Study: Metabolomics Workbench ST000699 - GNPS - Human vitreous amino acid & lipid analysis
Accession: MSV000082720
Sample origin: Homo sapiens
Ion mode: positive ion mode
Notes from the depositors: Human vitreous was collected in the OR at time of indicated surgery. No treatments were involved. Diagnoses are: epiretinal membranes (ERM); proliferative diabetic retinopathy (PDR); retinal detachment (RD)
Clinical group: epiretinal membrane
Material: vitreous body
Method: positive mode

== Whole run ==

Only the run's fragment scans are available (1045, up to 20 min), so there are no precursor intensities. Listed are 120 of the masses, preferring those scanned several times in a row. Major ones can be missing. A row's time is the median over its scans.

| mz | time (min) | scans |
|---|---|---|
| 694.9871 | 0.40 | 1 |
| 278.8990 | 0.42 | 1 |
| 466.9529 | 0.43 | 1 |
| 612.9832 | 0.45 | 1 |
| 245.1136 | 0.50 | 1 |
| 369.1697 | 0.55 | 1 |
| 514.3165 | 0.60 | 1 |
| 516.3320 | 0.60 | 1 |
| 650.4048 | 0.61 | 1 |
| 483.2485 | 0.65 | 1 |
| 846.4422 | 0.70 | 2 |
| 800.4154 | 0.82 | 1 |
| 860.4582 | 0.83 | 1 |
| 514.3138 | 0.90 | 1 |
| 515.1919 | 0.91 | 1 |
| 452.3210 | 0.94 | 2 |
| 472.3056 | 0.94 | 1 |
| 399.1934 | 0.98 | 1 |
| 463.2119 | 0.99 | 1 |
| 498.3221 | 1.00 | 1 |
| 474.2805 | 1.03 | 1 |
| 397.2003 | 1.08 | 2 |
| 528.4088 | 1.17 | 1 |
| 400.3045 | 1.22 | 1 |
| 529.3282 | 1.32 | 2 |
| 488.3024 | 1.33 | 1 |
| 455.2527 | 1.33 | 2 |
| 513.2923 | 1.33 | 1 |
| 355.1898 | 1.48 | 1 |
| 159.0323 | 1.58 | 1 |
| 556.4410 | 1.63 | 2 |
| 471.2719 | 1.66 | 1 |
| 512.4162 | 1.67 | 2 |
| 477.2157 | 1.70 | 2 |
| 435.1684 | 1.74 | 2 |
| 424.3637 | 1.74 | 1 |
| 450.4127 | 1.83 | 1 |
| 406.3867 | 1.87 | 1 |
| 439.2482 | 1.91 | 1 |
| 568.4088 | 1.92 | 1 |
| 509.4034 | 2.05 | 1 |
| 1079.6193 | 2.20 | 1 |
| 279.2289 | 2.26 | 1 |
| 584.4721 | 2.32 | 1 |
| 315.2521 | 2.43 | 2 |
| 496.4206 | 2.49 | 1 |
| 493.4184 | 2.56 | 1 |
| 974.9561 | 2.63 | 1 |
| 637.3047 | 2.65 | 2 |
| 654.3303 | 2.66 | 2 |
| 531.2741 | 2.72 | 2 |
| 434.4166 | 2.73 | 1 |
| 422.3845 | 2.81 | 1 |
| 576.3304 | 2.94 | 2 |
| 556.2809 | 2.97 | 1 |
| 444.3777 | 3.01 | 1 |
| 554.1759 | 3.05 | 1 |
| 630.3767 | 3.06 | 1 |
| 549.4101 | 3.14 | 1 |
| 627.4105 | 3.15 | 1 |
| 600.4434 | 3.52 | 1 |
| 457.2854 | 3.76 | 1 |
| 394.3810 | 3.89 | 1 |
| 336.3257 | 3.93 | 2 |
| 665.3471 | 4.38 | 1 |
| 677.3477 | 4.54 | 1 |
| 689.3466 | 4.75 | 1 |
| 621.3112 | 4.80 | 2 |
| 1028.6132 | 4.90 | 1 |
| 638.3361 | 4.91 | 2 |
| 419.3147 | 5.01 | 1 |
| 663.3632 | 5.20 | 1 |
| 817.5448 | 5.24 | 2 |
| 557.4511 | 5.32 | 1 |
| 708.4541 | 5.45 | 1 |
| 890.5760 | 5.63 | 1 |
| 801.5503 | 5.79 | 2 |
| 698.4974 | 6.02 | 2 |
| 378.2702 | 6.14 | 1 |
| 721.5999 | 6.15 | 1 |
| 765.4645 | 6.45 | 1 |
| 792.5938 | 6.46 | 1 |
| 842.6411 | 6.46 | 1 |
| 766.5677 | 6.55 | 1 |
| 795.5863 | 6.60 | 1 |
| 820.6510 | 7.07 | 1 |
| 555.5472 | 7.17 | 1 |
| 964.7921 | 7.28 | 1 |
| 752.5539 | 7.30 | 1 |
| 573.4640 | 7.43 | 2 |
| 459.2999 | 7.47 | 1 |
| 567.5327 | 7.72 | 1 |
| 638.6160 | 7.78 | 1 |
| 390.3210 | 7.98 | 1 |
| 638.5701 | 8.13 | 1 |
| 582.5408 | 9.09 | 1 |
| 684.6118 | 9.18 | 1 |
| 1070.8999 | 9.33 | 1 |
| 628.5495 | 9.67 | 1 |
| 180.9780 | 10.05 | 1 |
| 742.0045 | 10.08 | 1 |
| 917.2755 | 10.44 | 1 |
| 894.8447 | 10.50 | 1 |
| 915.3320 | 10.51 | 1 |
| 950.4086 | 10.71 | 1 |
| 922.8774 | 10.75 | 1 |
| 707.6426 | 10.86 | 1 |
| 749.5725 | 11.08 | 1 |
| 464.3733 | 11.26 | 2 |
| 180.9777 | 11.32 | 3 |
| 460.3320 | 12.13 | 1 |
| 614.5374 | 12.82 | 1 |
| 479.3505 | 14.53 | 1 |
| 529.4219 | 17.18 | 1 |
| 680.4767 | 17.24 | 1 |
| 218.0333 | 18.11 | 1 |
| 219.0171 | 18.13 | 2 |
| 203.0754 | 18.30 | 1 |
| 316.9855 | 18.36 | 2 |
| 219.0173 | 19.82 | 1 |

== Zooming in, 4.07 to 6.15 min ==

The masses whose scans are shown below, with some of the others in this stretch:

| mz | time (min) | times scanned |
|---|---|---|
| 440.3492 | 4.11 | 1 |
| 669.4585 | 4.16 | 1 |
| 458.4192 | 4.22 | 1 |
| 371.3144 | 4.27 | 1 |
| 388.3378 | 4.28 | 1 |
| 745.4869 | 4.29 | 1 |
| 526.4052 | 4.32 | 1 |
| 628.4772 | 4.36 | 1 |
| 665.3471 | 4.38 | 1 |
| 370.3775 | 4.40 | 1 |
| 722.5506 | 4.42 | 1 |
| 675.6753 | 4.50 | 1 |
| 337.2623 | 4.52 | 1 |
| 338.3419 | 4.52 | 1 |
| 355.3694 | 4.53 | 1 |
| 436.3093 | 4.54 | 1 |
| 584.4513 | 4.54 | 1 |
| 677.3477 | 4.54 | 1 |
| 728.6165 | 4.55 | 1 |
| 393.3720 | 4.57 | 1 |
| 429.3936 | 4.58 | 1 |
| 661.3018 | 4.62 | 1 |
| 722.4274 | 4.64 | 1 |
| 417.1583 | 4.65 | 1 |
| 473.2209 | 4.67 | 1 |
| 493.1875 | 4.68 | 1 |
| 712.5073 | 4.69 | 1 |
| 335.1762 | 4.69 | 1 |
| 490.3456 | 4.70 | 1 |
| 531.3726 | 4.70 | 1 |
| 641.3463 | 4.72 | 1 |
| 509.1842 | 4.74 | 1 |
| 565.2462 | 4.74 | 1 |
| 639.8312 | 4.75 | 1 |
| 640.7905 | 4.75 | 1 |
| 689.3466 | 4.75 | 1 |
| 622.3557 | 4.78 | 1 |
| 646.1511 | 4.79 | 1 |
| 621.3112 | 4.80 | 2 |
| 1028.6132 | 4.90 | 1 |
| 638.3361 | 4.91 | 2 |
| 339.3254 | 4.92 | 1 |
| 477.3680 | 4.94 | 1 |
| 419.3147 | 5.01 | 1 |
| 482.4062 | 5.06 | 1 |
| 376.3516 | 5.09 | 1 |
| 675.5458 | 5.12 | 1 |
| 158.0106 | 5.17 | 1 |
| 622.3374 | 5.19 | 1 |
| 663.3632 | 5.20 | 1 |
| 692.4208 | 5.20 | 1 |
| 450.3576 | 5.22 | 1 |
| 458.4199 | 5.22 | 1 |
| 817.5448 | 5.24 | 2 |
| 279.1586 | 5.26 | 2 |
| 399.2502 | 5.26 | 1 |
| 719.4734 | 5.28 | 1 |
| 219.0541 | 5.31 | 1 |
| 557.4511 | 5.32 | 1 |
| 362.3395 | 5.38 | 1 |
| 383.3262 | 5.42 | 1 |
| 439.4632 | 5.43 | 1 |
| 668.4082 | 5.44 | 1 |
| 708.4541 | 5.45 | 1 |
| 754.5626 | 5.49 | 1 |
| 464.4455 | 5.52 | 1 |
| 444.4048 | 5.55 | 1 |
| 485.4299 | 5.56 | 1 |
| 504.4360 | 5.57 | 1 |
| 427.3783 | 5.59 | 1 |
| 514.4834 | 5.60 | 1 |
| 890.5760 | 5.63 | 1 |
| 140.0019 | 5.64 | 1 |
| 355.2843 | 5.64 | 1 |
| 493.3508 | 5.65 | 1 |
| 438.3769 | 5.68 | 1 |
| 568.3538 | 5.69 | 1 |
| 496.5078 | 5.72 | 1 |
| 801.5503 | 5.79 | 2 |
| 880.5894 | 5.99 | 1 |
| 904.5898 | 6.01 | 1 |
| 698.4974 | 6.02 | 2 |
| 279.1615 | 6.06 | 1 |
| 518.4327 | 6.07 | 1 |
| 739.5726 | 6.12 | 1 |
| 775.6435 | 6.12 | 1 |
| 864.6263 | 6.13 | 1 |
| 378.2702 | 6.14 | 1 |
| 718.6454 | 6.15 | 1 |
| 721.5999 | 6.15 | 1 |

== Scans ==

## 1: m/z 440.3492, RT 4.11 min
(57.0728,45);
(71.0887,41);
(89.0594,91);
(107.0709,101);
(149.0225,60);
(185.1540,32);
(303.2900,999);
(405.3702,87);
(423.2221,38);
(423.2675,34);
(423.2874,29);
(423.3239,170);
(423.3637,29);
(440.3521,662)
Neutral losses: NH3 to 423.3239. Formula candidates: C24H46N3O4+ 0.71. Top candidate: [M+H]+ of C24H45N3O4. If C24H46N3O4+: fragments: 423.3239 C24H43N2O4+, 303.2900 C18H39O3+, 107.0709 C4H11O3+.

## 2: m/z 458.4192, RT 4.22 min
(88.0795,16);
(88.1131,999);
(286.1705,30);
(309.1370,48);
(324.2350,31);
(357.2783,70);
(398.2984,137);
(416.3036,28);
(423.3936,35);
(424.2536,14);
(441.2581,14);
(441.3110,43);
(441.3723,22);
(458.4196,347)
Small ions: 88.1131 C5H14N+. Formula candidates: C27H56NO4+ 0.13.

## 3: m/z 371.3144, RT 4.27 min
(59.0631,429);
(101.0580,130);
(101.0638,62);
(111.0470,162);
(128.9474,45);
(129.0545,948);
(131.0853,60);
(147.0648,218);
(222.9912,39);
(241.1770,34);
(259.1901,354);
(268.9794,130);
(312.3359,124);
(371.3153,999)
Tentatively Di(2-ethylhexyl) adipate, CCCCC(CC)COC(=O)CCCCC(=O)OCC(CC)CCCC (C22H42O4, [M+H]+). (p = 0.65). Likely class: Fatty Acyls.
Fragment ions: m/z 129.0545 C6H9O3+ | m/z 131.0853 C10H11+ | m/z 147.0648 C6H11O4+ | m/z 259.1901 C14H27O4+ | m/z 371.3153 C22H43O4+ precursor
Ranked candidates for C22H42O4 [M+H]+: Di(2-ethylhexyl) adipate, CCCCC(CC)COC(=O)CCCCC(=O)OCC(CC)CCCC (0.65) | Dioctyl adipate, CCCCCCCCOC(=O)CCCCC(=O)OCCCCCCCC (0.10) | something else (0.25)

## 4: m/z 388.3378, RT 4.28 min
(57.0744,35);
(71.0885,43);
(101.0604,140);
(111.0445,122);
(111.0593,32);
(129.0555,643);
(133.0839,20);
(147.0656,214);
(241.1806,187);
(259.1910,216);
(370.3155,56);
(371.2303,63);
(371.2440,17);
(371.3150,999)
Ion formula probably C22H46NO4+. (p = 0.79).
Fragment ions: m/z 101.0604 C5H9O2+ | m/z 111.0445 C6H7O2+ | m/z 129.0555 C6H9O3+ | m/z 147.0656 C6H11O4+ | m/z 259.1910 C14H27O4+ | m/z 371.3150 C22H43O4+ (NH3 lost)
Ranked candidates for C22H42O4 [M+NH4]+: Di(2-ethylhexyl) adipate, CCCCC(CC)COC(=O)CCCCC(=O)OCC(CC)CCCC (0.20) | Dioctyl adipate, CCCCCCCCOC(=O)CCCCC(=O)OCCCCCCCC (0.08) | something else (0.72)

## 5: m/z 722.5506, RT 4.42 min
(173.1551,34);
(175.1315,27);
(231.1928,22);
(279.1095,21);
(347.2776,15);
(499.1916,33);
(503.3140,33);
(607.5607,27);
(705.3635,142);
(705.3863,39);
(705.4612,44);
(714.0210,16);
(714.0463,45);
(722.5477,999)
Small ions: 173.1551 C10H21O2+.

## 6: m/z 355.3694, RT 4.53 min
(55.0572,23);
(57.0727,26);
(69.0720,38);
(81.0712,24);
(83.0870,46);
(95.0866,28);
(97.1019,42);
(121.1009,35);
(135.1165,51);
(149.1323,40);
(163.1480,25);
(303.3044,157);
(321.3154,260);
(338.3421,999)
Ion formula probably C22H47N2O+. (p = 0.81).
Fragment ions: m/z 97.1019 C7H13+ | m/z 135.1165 C10H15+ | m/z 338.3421 C22H44NO+ (NH3 lost)

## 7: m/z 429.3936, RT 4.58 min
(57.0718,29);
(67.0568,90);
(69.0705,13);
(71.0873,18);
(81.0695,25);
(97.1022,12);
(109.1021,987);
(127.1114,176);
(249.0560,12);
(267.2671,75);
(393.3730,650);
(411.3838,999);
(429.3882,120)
Likely formula C26H52O4 ([M+H]+, ion C26H53O4+). (p = 1.00). Likely class: Fatty Acyls.
Fragment ions: m/z 109.1021 C8H13+ | m/z 127.1114 C8H15O+ | m/z 267.2671 C18H35O+ | m/z 393.3730 C26H49O2+ (2 H2O lost) | m/z 411.3838 C26H51O3+ (H2O lost)

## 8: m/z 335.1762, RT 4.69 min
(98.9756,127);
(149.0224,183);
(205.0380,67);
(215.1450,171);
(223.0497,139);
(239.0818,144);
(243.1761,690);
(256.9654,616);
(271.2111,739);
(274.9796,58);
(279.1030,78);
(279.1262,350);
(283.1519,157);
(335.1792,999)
Ion formula probably C19H28O3P+. Possibly formed in the source.

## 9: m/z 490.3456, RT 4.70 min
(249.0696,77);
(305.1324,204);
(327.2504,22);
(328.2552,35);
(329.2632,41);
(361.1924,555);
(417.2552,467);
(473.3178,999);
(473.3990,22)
Ion formula probably C29H49NO3P+. (p = 0.78). Likely class: Benzene and substituted derivatives.
Fragment ions: m/z 305.1324 C17H22O3P+ | m/z 361.1924 C21H30O3P+ | m/z 417.2552 C25H38O3P+ (C4H11N lost) | m/z 473.3178 C29H46O3P+ (NH3 lost)

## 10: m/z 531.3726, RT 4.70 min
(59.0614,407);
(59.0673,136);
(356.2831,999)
Ion formula probably C31H52N2O3P+. Another ion of the same compound would help confirm this.

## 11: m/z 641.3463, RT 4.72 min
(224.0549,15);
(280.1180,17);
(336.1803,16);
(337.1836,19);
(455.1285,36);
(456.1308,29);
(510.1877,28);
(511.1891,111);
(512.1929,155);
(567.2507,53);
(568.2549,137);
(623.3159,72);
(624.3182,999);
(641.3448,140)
Neutral losses: NH3 to 624.3182. Formula candidates: C39H46N4NaO3+ 0.09.

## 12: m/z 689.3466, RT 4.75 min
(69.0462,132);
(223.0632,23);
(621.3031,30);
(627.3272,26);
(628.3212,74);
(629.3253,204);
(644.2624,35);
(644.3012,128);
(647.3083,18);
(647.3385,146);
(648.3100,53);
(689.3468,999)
Neutral losses: C2H2O to 647.3385, C2H4O2 to 629.3253.

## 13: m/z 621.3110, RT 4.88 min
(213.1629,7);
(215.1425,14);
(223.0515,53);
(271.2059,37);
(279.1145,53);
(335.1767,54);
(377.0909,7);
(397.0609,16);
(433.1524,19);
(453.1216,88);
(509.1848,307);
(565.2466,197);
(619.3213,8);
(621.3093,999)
Likely formula C33H50O7P2 ([M+H]+, ion C33H51O7P2+). (p = 0.94).
Fragment ions: m/z 215.1425 C15H19O+ | m/z 223.0515 C11H12O3P+ | m/z 271.2059 C19H27O+ | m/z 397.0609 C17H19O7P2+ | m/z 433.1524 C19H31O7P2+ | m/z 453.1216 C21H27O7P2+ | m/z 509.1848 C25H35O7P2+ | m/z 565.2466 C29H43O7P2+ (C4H8 lost) | m/z 621.3093 C33H51O7P2+ precursor

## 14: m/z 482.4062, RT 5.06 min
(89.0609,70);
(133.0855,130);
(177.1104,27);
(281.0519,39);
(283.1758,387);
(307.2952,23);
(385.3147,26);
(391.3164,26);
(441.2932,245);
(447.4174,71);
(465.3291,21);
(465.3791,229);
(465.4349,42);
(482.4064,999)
Ion formula probably C25H56NO7+. (p = 0.78).
Fragment ions: m/z 283.1758 C12H27O7+ | m/z 465.3791 C25H53O7+ (NH3 lost) | m/z 482.4064 C25H56NO7+ precursor
Ranked candidates for C25H52O7 [M+NH4]+: CCCCCCCCCCCCCOCCOCCOCCOCCOCCOCCO (0.13) | CCCCCCCCCCCC(C)OCCOCCOCCOCCOCCOCCO (in silico) (0.06) | something else (0.81)

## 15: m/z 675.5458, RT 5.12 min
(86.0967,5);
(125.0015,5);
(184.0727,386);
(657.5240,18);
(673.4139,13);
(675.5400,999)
Fragments are those of a sphingomyelin. Mass fits SM 32:1;O2, C37H75N2O6P, as [M+H]+.
Fragment ions: m/z 184.0727 C5H15NO4P+ | m/z 675.5400 C37H76N2O6P+ precursor

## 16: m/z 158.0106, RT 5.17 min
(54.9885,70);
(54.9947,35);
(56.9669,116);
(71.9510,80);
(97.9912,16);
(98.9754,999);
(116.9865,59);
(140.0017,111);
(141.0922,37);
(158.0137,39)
Likely inorganic or metal-containing ion. (p = 0.80)

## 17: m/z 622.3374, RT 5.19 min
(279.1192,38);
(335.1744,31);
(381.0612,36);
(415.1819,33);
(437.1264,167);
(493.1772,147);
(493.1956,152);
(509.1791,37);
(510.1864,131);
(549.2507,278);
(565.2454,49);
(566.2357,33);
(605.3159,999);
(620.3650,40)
Tentatively Bis (2,4-di-tert-butylphenyl) pentaerythritol diphosphite, CC(C)(C)c1ccc(OP2OCC3(CO2)COP(Oc2ccc(C(C)(C)C)cc2C(C)(C)C)OC3)c(C(C)(C)C)c1 (C33H50O6P2, [M+NH4]+). (p = 0.69).
Fragment ions: m/z 437.1264 C21H27O6P2+ | m/z 549.2507 C29H43O6P2+ (C4H11N lost) | m/z 605.3159 C33H51O6P2+ (NH3 lost)
Ranked candidates for C33H50O6P2 [M+NH4]+: Bis (2,4-di-tert-butylphenyl) pentaerythritol diphosphite, CC(C)(C)c1ccc(OP2OCC3(CO2)COP(Oc2ccc(C(C)(C)C)cc2C(C)(C)C)OC3)c(C(C)(C)C)c1 (0.69) | something else (0.31)

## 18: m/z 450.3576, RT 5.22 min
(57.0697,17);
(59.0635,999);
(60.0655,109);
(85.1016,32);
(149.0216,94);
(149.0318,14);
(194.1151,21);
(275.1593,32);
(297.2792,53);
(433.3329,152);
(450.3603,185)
Ion formula probably C27H48NO4+. Another ion of the same compound would help confirm this. Much of the strong signal is not assigned to this ion.

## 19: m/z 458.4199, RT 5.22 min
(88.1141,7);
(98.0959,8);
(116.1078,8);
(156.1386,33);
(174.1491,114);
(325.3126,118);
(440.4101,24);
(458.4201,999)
Likely formula C27H55NO4 ([M+H]+, ion C27H56NO4+). (p = 0.94). Likely class: Fatty Acyls.
Fragment ions: m/z 98.0959 C6H12N+ | m/z 116.1078 C6H14NO+ | m/z 156.1386 C9H18NO+ | m/z 174.1491 C9H20NO2+ | m/z 325.3126 C21H41O2+ | m/z 440.4101 C27H54NO3+ (H2O lost) | m/z 458.4201 C27H56NO4+ precursor
Ranked candidates for C27H55NO4 [M+H]+: CCCCCCCCCCCCCCCCCC(=O)OC(C)CN(CC(C)O)CC(C)O (in silico) (0.10) | something else (0.90)

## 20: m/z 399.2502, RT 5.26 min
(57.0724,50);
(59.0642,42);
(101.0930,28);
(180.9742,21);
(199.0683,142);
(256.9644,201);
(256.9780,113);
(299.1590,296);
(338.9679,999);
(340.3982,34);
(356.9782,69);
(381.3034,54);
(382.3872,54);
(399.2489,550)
Ion formula probably C18H40O7P+.

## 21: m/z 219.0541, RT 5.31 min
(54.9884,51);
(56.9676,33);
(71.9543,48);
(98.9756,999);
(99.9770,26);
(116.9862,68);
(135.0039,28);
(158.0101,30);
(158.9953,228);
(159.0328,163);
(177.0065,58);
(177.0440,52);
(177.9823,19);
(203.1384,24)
Likely metal adduct ion. (p = 0.60)

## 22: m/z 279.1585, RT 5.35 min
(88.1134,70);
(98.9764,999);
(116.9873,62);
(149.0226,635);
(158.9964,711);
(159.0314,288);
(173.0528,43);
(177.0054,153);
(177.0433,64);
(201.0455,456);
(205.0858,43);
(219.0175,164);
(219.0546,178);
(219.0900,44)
Reads as calcium adduct ion (CaC10H27N2O4+). (p = 0.73)

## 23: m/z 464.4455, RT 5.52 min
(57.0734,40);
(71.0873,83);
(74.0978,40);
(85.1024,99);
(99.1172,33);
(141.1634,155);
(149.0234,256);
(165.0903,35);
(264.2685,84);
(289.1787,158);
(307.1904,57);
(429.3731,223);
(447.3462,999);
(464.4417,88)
Ion formula probably C30H58NO2+. Another ion of the same compound would help confirm this. Much of the strong signal is not assigned to this ion.

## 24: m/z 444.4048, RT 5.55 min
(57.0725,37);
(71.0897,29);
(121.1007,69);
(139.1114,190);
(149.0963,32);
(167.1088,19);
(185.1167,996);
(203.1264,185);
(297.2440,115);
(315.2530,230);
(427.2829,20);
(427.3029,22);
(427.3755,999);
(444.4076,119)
Composition C26H54NO4+; not identified further. Another ion of the same compound would help confirm this. (p = 0.94).
Fragment ions: m/z 121.1007 C9H13+ | m/z 139.1114 C9H15O+ | m/z 185.1167 C10H17O3+ | m/z 315.2530 C18H35O4+ | m/z 444.4076 C26H54NO4+ precursor

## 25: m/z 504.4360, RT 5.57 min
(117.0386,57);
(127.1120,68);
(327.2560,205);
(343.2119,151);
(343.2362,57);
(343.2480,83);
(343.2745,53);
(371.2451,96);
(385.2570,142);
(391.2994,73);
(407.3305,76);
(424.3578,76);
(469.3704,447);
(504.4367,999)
Ion formula probably C30H59NNaO3+. Another ion of the same compound would help confirm this.

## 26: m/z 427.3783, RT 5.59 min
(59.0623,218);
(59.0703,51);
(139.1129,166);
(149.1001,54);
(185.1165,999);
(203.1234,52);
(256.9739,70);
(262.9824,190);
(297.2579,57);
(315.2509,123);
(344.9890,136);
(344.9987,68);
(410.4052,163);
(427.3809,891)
Likely formula C26H50O4 ([M+H]+, ion C26H51O4+). (p = 0.91).
Fragment ions: m/z 139.1129 C9H15O+ | m/z 185.1165 C10H17O3+ | m/z 427.3809 C26H51O4+ precursor
Ranked candidates for C26H50O4 [M+H]+: Dioctyl sebacate, CCCCCCCCOC(=O)CCCCCCCCC(=O)OCCCCCCCC (0.21) | bis (2ethylhexyl) sebacate, CCCCC(CC)COC(=O)CCCCCCCCC(=O)OCC(CC)CCCC (0.08) | something else (0.71)

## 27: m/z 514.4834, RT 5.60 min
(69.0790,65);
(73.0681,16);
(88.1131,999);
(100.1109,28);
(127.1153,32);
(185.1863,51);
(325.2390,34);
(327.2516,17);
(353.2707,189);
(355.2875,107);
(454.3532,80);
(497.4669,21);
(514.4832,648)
Small ions: 88.1131 C5H14N+. Formula candidates: C31H64NO4+ 0.25.

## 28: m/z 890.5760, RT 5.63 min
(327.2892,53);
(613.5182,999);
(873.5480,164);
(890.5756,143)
Likely formula C46H81O13P ([M+NH4]+, ion C46H85NO13P+). (p = 0.99). Likely class: Glycerophospholipids.
Fragment ions: m/z 327.2892 C20H39O3+ | m/z 613.5182 C40H69O4+ | m/z 873.5480 C46H82O13P+ (NH3 lost) | m/z 890.5756 C46H85NO13P+ precursor

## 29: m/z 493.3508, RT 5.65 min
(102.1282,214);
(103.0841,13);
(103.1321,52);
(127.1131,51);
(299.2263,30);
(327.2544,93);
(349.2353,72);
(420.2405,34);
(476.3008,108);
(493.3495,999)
Composition C27H50NaO6+; not identified further.

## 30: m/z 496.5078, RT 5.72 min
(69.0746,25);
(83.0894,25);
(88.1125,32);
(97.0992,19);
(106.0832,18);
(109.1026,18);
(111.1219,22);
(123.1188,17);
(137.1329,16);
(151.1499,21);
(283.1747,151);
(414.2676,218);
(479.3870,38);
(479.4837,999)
Neutral losses: NH3 to 479.4837. Formula candidates: C32H66NO2+ 0.68.

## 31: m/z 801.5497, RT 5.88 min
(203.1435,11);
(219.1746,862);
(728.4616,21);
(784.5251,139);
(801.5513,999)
Tentatively Irganox 3114, CC(C)(C)c1cc(Cn2c(=O)n(Cc3cc(C(C)(C)C)c(O)c(C(C)(C)C)c3)c(=O)n(Cc3cc(C(C)(C)C)c(O)c(C(C)(C)C)c3)c2=O)cc(C(C)(C)C)c1O (C48H69N3O6, [M+NH4]+). (p = 0.65).
Fragment ions: m/z 219.1746 C15H23O+ | m/z 784.5251 C48H70N3O6+ (NH3 lost) | m/z 801.5513 C48H73N4O6+ precursor
Ranked candidates for C48H69N3O6 [M+NH4]+: Irganox 3114, CC(C)(C)c1cc(Cn2c(=O)n(Cc3cc(C(C)(C)C)c(O)c(C(C)(C)C)c3)c(=O)n(Cc3cc(C(C)(C)C)c(O)c(C(C)(C)C)c3)c2=O)cc(C(C)(C)C)c1O (0.65) | something else (0.35)

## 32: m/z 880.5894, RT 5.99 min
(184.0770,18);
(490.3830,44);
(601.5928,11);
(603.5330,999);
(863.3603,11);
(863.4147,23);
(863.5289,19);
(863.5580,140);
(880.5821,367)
phosphatidylinositol; PI 36:2; C45H83O13P; [M+NH4]+. Sum composition; the individual chains are not resolved.
Fragment ions: m/z 603.5330 C39H71O4+ | m/z 880.5821 C45H87NO13P+ precursor

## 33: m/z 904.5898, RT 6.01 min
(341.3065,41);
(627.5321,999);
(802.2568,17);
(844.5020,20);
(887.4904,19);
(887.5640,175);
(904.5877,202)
[M+NH4]+ of PI 38:4, C47H83O13P (rule-based lipid annotation). Sum composition; the individual chains are not resolved.
Fragment ions: m/z 341.3065 C21H41O3+ | m/z 627.5321 C41H71O4+ | m/z 887.5640 C47H84O13P+ (NH3 lost) | m/z 904.5877 C47H87NO13P+ precursor

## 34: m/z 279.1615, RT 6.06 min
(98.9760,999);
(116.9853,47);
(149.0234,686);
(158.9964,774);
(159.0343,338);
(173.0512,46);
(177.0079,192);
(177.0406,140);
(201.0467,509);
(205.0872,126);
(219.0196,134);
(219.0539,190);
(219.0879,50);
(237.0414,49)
Reads as calcium adduct ion (CaC10H27N2O4+). (p = 0.73)

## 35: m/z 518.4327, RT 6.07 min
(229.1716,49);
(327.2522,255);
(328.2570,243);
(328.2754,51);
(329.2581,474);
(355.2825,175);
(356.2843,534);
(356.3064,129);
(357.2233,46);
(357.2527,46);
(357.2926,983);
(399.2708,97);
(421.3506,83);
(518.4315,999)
Ion formula probably C29H58NO6+. The selected precursor is its M+2 isotope peak.

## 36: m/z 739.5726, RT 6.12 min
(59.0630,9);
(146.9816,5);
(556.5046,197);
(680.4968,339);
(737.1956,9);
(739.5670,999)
Formula candidates: C40H81N2NaO6P+ 0.11.

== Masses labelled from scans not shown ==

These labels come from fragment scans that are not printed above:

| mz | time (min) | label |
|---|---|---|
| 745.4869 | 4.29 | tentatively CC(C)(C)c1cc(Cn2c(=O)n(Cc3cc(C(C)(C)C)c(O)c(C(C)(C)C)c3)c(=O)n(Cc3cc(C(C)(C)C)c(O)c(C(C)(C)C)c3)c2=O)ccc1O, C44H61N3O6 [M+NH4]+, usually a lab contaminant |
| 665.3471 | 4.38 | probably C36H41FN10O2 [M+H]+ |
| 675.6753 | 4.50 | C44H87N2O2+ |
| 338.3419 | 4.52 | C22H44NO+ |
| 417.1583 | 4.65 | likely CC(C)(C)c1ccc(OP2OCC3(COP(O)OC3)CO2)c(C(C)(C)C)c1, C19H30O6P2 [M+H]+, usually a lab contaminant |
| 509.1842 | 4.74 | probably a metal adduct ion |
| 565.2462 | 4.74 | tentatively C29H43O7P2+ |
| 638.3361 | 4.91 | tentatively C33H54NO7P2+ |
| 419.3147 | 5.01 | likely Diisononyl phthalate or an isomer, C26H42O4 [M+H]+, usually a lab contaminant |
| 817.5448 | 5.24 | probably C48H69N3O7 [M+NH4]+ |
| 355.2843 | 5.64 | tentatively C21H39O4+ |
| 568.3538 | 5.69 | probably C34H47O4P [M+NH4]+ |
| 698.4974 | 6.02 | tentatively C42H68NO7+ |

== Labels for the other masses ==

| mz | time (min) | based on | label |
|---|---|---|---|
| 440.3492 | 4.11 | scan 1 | unassigned |
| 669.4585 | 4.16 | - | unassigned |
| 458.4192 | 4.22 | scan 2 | unassigned |
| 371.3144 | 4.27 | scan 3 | tentatively Di(2-ethylhexyl) adipate, C22H42O4 [M+H]+, usually a lab contaminant |
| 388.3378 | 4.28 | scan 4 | tentatively C22H46NO4+ |
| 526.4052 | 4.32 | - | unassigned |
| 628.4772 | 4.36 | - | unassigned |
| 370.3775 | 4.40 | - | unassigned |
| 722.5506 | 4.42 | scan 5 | unassigned |
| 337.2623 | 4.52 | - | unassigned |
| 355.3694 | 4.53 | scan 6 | tentatively C22H47N2O+ |
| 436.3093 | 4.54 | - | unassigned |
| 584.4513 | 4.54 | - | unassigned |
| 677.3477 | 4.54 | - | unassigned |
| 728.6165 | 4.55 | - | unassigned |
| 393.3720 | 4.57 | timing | probably [M+H-2H2O]+ of the molecule that gives 429.3936 (C26H52O4) |
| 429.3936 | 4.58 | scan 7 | probably C26H52O4 [M+H]+ |
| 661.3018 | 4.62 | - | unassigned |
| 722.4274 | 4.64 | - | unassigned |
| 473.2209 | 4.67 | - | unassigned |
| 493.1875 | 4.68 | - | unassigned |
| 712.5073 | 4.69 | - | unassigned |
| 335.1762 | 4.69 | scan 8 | tentatively C19H28O3P+ |
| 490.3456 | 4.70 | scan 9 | tentatively C29H49NO3P+ |
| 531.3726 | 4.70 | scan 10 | tentatively C31H52N2O3P+ |
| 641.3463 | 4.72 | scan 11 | unassigned |
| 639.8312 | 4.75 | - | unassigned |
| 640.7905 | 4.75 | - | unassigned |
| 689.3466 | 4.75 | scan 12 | unassigned |
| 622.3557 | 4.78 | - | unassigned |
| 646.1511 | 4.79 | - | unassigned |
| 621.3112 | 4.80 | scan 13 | probably C33H50O7P2 [M+H]+ |
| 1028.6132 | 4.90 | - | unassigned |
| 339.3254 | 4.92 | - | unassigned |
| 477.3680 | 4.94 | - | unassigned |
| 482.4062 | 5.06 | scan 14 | tentatively C25H56NO7+ |
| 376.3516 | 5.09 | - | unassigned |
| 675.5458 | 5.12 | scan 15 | SM 32:1;O2, C37H75N2O6P [M+H]+ |
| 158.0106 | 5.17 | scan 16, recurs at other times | probably an inorganic or metal-containing ion (perhaps background, or a peak's tail) |
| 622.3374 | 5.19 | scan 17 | tentatively Bis (2,4-di-tert-butylphenyl) pentaerythritol diphosphite, C33H50O6P2 [M+NH4]+, usually a lab contaminant |
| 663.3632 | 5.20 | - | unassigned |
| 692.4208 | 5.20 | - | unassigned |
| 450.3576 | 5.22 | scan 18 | tentatively C27H48NO4+ (the spectrum may be mixed) |
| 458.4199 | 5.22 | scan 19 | probably C27H55NO4 [M+H]+ |
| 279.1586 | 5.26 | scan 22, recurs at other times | probably a calcium adduct ion (perhaps background, or a peak's tail) |
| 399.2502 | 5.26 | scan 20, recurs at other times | tentatively C18H40O7P+ (perhaps background, or a peak's tail) |
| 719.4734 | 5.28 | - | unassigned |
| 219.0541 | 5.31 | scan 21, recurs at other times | probably a metal adduct ion (perhaps background, or a peak's tail) |
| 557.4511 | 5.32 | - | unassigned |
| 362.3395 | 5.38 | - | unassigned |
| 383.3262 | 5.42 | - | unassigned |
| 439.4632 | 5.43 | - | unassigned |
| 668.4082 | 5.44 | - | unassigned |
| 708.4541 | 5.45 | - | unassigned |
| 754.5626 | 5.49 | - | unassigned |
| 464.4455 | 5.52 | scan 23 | tentatively C30H58NO2+ (the spectrum may be mixed) |
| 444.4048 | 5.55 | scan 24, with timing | probably [M+NH4]+ of the molecule that gives 427.3783 (C26H50O4) |
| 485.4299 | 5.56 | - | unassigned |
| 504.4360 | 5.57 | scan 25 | tentatively C30H59NNaO3+ |
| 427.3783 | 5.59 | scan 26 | probably C26H50O4 [M+H]+ |
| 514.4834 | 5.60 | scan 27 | unassigned |
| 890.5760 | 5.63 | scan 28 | probably C46H81O13P [M+NH4]+ |
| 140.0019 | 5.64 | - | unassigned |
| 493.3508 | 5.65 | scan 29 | probably C27H50NaO6+ |
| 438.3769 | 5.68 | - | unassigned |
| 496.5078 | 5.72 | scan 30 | unassigned |
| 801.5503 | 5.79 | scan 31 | tentatively Irganox 3114, C48H69N3O6 [M+NH4]+, usually a lab contaminant |
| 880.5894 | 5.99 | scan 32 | PI 36:2, C45H83O13P [M+NH4]+ |
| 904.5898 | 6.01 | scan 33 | PI 38:4, C47H83O13P [M+NH4]+ |
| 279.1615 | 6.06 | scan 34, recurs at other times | probably a calcium adduct ion (perhaps background, or a peak's tail) |
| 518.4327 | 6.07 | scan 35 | perhaps an isotope peak of C29H58NO6+ |
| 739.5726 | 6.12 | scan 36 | unassigned |
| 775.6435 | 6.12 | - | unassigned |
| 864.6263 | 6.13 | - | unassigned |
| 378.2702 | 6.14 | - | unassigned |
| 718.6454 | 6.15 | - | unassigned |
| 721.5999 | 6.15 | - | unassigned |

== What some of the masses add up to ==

- At 4.58 min, 2 masses probably come from one molecule, C26H52O4: 429.3936 [M+H]+ and 393.3720 [M+H-2H2O]+.
- At 5.59 min, 2 masses probably come from one molecule, C26H50O4: 427.3783 [M+H]+ and 444.4048 [M+NH4]+.